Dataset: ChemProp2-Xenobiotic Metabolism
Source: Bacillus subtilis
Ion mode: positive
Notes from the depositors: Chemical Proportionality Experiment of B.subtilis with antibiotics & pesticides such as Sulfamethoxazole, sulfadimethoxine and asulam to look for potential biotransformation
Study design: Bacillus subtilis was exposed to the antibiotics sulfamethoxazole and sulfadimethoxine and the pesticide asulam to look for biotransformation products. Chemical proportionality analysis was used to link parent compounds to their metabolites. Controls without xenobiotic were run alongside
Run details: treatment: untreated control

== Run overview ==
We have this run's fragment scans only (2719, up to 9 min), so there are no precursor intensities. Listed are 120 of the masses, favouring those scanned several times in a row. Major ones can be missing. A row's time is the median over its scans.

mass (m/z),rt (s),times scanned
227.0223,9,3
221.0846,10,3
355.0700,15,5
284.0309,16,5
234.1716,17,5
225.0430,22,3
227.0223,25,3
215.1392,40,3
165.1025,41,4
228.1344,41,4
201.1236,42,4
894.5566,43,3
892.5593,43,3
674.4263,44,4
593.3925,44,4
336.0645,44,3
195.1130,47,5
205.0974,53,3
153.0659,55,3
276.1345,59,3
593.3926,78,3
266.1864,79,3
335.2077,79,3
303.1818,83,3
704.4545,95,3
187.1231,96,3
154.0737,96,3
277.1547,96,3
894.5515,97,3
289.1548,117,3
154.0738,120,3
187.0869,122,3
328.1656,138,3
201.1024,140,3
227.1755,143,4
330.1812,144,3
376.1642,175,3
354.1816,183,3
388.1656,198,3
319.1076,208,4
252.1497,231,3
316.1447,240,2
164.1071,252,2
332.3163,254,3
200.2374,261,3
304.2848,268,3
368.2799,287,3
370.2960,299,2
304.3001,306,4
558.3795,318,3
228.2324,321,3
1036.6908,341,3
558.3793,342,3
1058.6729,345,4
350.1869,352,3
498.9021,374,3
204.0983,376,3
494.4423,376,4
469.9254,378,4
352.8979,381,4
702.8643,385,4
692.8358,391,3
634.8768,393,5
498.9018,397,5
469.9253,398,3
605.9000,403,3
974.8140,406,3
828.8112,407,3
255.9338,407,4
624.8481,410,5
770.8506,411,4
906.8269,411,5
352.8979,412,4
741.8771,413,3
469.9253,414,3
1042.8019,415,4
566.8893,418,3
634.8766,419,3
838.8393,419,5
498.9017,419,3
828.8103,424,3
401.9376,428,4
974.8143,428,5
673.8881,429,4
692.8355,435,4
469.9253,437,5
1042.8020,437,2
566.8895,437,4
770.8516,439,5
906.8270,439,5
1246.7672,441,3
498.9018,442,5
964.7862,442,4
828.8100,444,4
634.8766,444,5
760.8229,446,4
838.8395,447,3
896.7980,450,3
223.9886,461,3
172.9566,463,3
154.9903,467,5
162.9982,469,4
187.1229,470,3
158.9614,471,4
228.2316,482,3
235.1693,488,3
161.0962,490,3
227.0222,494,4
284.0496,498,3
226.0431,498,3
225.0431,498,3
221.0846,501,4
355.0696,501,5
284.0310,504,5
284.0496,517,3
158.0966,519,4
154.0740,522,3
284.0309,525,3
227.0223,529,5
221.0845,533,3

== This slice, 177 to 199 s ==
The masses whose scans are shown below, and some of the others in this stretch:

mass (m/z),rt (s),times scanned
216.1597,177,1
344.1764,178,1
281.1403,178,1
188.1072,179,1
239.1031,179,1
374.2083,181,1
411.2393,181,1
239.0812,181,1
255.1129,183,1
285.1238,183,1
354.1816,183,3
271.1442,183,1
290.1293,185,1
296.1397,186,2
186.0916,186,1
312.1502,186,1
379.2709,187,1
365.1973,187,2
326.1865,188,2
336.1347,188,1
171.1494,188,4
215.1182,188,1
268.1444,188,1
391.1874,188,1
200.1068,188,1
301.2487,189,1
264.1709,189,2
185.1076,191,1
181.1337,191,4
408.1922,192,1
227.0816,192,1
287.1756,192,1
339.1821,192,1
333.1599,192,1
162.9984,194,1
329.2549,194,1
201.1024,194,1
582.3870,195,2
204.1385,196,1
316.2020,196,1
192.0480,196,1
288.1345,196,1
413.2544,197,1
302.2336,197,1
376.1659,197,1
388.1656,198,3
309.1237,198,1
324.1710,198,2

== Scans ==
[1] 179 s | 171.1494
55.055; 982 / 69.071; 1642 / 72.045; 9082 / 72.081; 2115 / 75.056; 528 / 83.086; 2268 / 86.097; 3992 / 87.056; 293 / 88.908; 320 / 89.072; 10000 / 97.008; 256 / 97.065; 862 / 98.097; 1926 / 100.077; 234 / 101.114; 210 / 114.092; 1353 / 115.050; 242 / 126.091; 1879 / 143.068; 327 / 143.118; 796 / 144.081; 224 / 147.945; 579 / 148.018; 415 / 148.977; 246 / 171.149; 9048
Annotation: Ion C9H19N2O+, likely [M+H]+ of C9H18N2O; structure open.
Ranked candidates for C9H18N2O [M+H]+: 3-Cyclohexyl-1,1-dimethylurea, CN(C)C(=O)NC1CCCCC1 (23%); not listed (77%)
Peak formulas, by exact mass: 55.055 C4H7+; 69.071 C5H9+; 72.045 C3H6NO+ (loss of C6H13N); 72.081 C4H10N+ (loss of C5H9NO); 75.056 C2H7N2O+ (loss of C7H12); 83.086 C6H11+ (loss of C3H8N2O); 86.097 C5H12N+ (loss of C4H7NO); 89.072 C3H9N2O+ (loss of C6H10); 97.065 C6H9O+ (loss of C3H10N2); 98.097 C6H12N+ (loss of C3H7NO); 114.092 C6H12NO+ (loss of C3H7N); 126.091 C7H12NO+ (loss of C2H7N); 143.118 C7H15N2O+ (loss of C2H4); 171.149 precursor

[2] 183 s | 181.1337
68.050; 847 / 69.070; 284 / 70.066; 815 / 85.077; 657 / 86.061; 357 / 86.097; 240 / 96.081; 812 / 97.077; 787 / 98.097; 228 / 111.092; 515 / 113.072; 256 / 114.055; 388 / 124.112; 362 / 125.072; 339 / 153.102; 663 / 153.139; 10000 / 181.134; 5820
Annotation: Ion formula C10H17N2O+; adduct and structure open. Class: Carboxylic acids and derivatives.
Peak formulas, by exact mass: 68.050 C4H6N+; 70.066 C4H8N+; 85.077 C4H9N2+ (loss of C6H8O); 96.081 C6H10N+ (loss of C4H7NO); 97.077 C5H9N2+ (loss of C5H8O); 111.092 C6H11N2+ (loss of C4H6O); 153.102 C8H13N2O+ (loss of C2H4); 153.139 C9H17N2+ (loss of CO); 181.134 precursor

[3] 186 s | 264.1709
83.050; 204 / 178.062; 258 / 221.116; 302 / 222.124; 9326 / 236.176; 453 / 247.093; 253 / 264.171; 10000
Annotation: Ion formula C14H22N3O2+; adduct and structure open.
Peak formulas, by exact mass: 222.124 C11H16N3O2+ (loss of C3H6); 236.176 C13H22N3O+ (loss of CO); 264.171 precursor

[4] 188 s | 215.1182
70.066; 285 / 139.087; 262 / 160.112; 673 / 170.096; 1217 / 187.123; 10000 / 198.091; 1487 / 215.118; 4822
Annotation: Ion formula C13H15N2O+; adduct and structure open.
Peak formulas, by exact mass: 160.112 C11H14N+ (loss of C2HNO); 170.096 C12H12N+ (loss of CH3NO); 187.123 C12H15N2+ (loss of CO); 198.091 C13H12NO+ (loss of NH3); 215.118 precursor

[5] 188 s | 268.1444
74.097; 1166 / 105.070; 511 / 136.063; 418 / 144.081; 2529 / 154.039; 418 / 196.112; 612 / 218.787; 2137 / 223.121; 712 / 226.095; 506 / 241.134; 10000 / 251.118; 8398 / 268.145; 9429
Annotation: Ion formula C16H18N3O+; adduct and structure open.
Peak formulas, by exact mass: 74.097 C4H12N+; 105.070 C8H9+; 144.081 C10H10N+; 196.112 C14H14N+ (loss of C2H4N2O); 241.134 C15H17N2O+ (loss of HCN); 251.118 C16H15N2O+ (loss of NH3); 268.145 precursor

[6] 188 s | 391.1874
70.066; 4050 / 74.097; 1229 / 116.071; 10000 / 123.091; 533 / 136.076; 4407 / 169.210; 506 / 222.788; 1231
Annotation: Ion C20H27N2O6+, likely [M+H]+ of C20H26N2O6; structure open. Class: Carboxylic acids and derivatives.
Ranked candidates for C20H26N2O6 [M+H]+: CC(C)CC(=O)C(=O)NC(Cc1ccc(O)cc1)C(=O)N1CCCC1C(=O)O (in silico) (14%); CCC(C)C(=O)C(=O)NC(Cc1ccc(O)cc1)C(=O)N1CCCC1C(=O)O (in silico) (7%); not listed (79%)
Peak formulas, by exact mass: 70.066 C4H8N+; 74.097 C4H12N+; 116.071 C5H10NO2+; 136.076 C8H10NO+

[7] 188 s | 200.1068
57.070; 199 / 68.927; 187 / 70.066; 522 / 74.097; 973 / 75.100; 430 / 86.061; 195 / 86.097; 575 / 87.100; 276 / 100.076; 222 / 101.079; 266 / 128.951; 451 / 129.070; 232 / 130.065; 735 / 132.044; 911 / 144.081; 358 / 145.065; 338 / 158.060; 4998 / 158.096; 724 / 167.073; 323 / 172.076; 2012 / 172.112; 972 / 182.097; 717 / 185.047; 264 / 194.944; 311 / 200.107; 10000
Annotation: Ion formula C13H14NO+; adduct and structure open.
Ranked candidates for C13H15NO2 [M+H-H2O]+: 3-hydroxy-3-(3-methylbut-2-enyl)-1H-indol-2-one, CC(C)=CCC1(O)C(=O)Nc2ccccc21 (10%); not listed (90%)
Peak formulas, by exact mass: 70.066 C4H8N+; 100.076 C5H10NO+; 129.070 C10H9+ (loss of C3H5NO); 130.065 C9H8N+ (loss of C4H6O); 132.044 C8H6NO+ (loss of C5H8); 144.081 C10H10N+ (loss of C3H4O); 145.065 C10H9O+ (loss of C3H5N); 158.060 C10H8NO+ (loss of C3H6); 158.096 C11H12N+ (loss of C2H2O); 172.076 C11H10NO+ (loss of C2H4); 172.112 C12H14N+ (loss of CO); 182.097 C13H12N+ (loss of H2O); 200.107 precursor

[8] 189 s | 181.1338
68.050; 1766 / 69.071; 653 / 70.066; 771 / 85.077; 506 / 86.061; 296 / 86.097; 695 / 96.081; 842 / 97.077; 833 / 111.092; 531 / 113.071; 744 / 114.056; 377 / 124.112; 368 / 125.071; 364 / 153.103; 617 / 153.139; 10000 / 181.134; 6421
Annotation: Ion formula C10H17N2O+; adduct and structure open. Class: Carboxylic acids and derivatives.
Peak formulas, by exact mass: 68.050 C4H6N+; 69.071 C5H9+; 70.066 C4H8N+; 85.077 C4H9N2+ (loss of C6H8O); 86.097 C5H12N+ (loss of C5H5NO); 96.081 C6H10N+ (loss of C4H7NO); 97.077 C5H9N2+ (loss of C5H8O); 111.092 C6H11N2+ (loss of C4H6O); 113.071 C5H9N2O+ (loss of C5H8); 153.103 C8H13N2O+ (loss of C2H4); 153.139 C9H17N2+ (loss of CO); 181.134 precursor

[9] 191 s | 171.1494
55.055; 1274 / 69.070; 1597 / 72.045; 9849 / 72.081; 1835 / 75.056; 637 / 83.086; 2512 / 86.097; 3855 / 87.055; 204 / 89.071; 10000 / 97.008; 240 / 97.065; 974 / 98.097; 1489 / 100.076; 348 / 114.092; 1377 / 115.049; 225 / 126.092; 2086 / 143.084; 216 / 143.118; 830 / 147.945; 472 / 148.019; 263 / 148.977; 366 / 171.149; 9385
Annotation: Ion C9H19N2O+, likely [M+H]+ of C9H18N2O; structure open.
Ranked candidates for C9H18N2O [M+H]+: 3-Cyclohexyl-1,1-dimethylurea, CN(C)C(=O)NC1CCCCC1 (23%); not listed (77%)
Peak formulas, by exact mass: 55.055 C4H7+; 69.070 C5H9+; 72.045 C3H6NO+ (loss of C6H13N); 72.081 C4H10N+ (loss of C5H9NO); 75.056 C2H7N2O+ (loss of C7H12); 83.086 C6H11+ (loss of C3H8N2O); 86.097 C5H12N+ (loss of C4H7NO); 89.071 C3H9N2O+ (loss of C6H10); 97.065 C6H9O+ (loss of C3H10N2); 98.097 C6H12N+ (loss of C3H7NO); 114.092 C6H12NO+ (loss of C3H7N); 126.092 C7H12NO+ (loss of C2H7N); 143.118 C7H15N2O+ (loss of C2H4); 171.149 precursor

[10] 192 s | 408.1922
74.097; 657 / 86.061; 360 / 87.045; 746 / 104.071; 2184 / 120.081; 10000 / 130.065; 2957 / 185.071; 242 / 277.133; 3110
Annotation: Ion C23H26N3O4+, likely [M+H]+ of C23H25N3O4; structure open. Class: Carboxylic acids and derivatives.
Ranked candidates for C23H25N3O4 [M+H]+: O=C(O)CCCNC(=O)C(Cc1ccccc1)NC(=O)Cc1c[nH]c2ccccc12 (in silico) (21%); not listed (79%)
Peak formulas, by exact mass: 74.097 C4H12N+; 87.045 C4H7O2+; 104.071 C4H10NO2+; 120.081 C8H10N+; 130.065 C9H8N+; 277.133 C18H17N2O+

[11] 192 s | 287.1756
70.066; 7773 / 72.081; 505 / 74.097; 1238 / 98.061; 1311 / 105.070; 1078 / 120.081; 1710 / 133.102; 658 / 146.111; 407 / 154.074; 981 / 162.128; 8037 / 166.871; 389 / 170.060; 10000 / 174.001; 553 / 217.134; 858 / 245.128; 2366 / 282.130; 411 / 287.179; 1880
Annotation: Ion C17H23N2O2+, likely [M+H]+ of C17H22N2O2; structure open. Class: Carboxylic acids and derivatives.
Ranked candidates for C17H22N2O2 [M+H]+: CC(C)c1ccc(CC2N=C(O)C3CCCN3C2=O)cc1 (in silico) (13%); not listed (87%)
Peak formulas, by exact mass: 70.066 C4H8N+; 72.081 C4H10N+; 74.097 C4H12N+; 98.061 C5H8NO+; 105.070 C8H9+; 120.081 C8H10N+; 133.102 C10H13+; 162.128 C11H16N+; 170.060 C11H8NO+; 217.134 C13H17N2O+ (loss of C4H6O); 245.128 C14H17N2O2+ (loss of C3H6); 287.179 precursor

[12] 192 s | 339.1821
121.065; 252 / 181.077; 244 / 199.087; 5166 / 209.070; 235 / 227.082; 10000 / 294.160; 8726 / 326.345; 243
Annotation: Ion C19H23N4O2+, likely [M+H]+ of C19H22N4O2; structure open. Class: Harmala alkaloids.
Ranked candidates for C19H22N4O2 [M+H]+: Cc1nc(C(=O)NC(CC(C)C)C(N)=O)cc2c1[nH]c1ccccc12 (in silico) (7%); CCC(C)C(NC(=O)c1cc2c([nH]c3ccccc32)c(C)n1)C(N)=O (in silico) (6%); not listed (87%)
Peak formulas, by exact mass: 199.087 C12H11N2O+; 227.082 C13H11N2O2+; 294.160 C18H20N3O+ (loss of CH3NO)

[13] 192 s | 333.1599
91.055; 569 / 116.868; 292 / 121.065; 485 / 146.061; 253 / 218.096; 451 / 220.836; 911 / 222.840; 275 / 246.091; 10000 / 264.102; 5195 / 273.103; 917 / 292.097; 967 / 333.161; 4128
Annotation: Ion C21H21N2O2+, likely [M+H]+ of C21H20N2O2; structure open.
Peak formulas, by exact mass: 91.055 C7H7+; 121.065 C8H9O+; 218.096 C16H12N+; 246.091 C17H12NO+ (loss of C4H9NO); 264.102 C17H14NO2+ (loss of C4H7N); 273.103 C18H13N2O+ (loss of C3H8O); 333.161 precursor

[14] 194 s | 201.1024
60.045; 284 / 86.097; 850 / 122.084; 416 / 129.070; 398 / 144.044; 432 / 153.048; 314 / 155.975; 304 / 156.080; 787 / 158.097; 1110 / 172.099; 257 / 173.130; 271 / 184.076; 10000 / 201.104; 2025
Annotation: Ranked ion formulas (unconfirmed): C12H13N2O+, score 0.98. Top candidate: [M+H]+ of C12H12N2O. Assuming C12H13N2O+: fragment formulas: 184.076 C12H10NO+, 158.097 C11H12N+, 156.080 C11H10N+, 144.044 C9H6NO+. Neutral losses: NH3 to 184.076, HNCO to 158.097.

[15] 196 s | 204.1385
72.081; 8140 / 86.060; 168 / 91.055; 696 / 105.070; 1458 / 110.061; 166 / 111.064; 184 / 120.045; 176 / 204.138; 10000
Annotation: Ion formula C13H18NO+; adduct and structure open.
Ranked candidates for C13H17NO [M+H]+: 3-phenyl-1-(pyrrolidin-1-yl)propan-1-one, O=C(CCc1ccccc1)N1CCCC1 (46%); not listed (54%)
Peak formulas, by exact mass: 72.081 C4H10N+; 91.055 C7H7+; 105.070 C8H9+ (loss of C5H9NO); 204.138 precursor

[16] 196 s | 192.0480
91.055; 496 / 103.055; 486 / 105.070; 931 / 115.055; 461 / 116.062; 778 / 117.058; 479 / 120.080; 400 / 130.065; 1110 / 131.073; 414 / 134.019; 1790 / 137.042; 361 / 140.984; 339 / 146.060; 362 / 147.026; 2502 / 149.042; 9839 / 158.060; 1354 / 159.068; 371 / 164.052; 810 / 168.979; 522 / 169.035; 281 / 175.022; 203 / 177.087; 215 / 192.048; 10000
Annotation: Ion formula C10H10NOS+; adduct and structure open.
Peak formulas, by exact mass: 91.055 C7H7+; 103.055 C8H7+ (loss of C2H3NOS); 105.070 C8H9+ (loss of C2HNOS); 115.055 C9H7+ (loss of CH3NOS); 120.080 C8H10N+ (loss of C2OS); 130.065 C9H8N+ (loss of CH2OS); 134.019 C8H6S+•; 147.026 C9H7S+ (loss of CH3NO); 149.042 C9H9S+ (loss of HNCO); 158.060 C10H8NO+ (loss of H2S); 164.052 C9H10NS+ (loss of CO); 192.048 precursor

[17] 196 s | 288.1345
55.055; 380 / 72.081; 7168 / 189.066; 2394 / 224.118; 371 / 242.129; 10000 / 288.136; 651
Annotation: Ion formula C15H18N3O3+; adduct and structure open. Class: Carboxylic acids and derivatives.
Peak formulas, by exact mass: 72.081 C4H10N+; 189.066 C10H9N2O2+ (loss of C5H9NO); 242.129 C14H16N3O+ (loss of CH2O2); 288.136 precursor

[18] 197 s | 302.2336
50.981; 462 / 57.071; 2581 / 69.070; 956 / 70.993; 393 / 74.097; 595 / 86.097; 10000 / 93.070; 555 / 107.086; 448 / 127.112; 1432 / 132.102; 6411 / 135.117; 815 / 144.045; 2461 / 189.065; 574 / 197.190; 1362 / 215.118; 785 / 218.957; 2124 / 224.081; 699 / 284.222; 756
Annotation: Ion C16H32NO4+, likely [M+H]+ of C16H31NO4; structure open. Class: Carboxylic acids and derivatives.
Peak formulas, by exact mass: 57.071 C4H9+; 69.070 C5H9+; 74.097 C4H12N+; 86.097 C5H12N+; 93.070 C7H9+; 107.086 C8H11+; 127.112 C8H15O+; 132.102 C6H14NO2+; 135.117 C10H15+; 197.190 C13H25O+; 284.222 C16H30NO3+ (loss of H2O)

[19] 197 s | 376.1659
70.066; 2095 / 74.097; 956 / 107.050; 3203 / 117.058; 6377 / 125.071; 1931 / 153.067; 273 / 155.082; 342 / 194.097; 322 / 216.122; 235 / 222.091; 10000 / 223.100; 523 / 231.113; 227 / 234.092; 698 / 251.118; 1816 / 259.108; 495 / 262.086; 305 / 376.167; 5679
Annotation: Ion C22H22N3O3+, likely [M+H]+ of C22H21N3O3; structure open. Class: Carboxylic acids and derivatives.
Peak formulas, by exact mass: 70.066 C4H8N+; 74.097 C4H12N+; 107.050 C7H7O+; 117.058 C8H7N+•; 125.071 C6H9N2O+; 222.091 C15H12NO+; 234.092 C16H12NO+; 251.118 C16H15N2O+; 259.108 C14H15N2O3+; 376.167 precursor

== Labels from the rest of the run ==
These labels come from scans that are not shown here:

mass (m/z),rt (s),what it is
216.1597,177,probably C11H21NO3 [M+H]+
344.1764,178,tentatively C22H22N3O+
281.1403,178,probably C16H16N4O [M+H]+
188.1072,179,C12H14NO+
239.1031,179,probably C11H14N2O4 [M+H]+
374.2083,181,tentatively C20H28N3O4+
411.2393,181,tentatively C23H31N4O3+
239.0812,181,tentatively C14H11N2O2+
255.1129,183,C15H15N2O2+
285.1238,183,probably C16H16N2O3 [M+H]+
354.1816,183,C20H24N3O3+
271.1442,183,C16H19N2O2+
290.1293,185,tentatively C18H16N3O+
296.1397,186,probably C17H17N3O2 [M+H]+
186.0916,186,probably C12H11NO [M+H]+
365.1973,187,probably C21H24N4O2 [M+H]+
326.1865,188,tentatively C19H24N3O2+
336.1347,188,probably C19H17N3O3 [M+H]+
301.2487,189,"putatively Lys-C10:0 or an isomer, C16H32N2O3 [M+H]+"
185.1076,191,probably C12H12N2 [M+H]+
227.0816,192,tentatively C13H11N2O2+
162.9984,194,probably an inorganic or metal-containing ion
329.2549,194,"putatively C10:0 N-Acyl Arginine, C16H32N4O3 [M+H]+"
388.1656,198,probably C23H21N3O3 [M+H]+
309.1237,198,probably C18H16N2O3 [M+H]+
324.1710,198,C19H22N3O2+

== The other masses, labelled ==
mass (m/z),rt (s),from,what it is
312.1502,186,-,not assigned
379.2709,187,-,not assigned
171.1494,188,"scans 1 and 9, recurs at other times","probably C9H18N2O [M+H]+ (perhaps background, or a peak's tail)"
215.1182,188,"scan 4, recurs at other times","C13H15N2O+ (perhaps background, or a peak's tail)"
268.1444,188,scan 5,C16H18N3O+
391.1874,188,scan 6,probably C20H26N2O6 [M+H]+
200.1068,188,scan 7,C13H14NO+
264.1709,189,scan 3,C14H22N3O2+
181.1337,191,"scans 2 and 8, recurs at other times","C10H17N2O+ (perhaps background, or a peak's tail)"
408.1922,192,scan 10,probably C23H25N3O4 [M+H]+
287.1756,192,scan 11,probably C17H22N2O2 [M+H]+
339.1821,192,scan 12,probably C19H22N4O2 [M+H]+
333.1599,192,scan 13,probably C21H20N2O2 [M+H]+
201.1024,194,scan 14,not assigned
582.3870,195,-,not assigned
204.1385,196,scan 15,C13H18NO+
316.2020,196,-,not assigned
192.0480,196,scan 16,C10H10NOS+
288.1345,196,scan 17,C15H18N3O3+
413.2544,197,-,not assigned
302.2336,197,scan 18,probably C16H31NO4 [M+H]+
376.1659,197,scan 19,probably C22H21N3O3 [M+H]+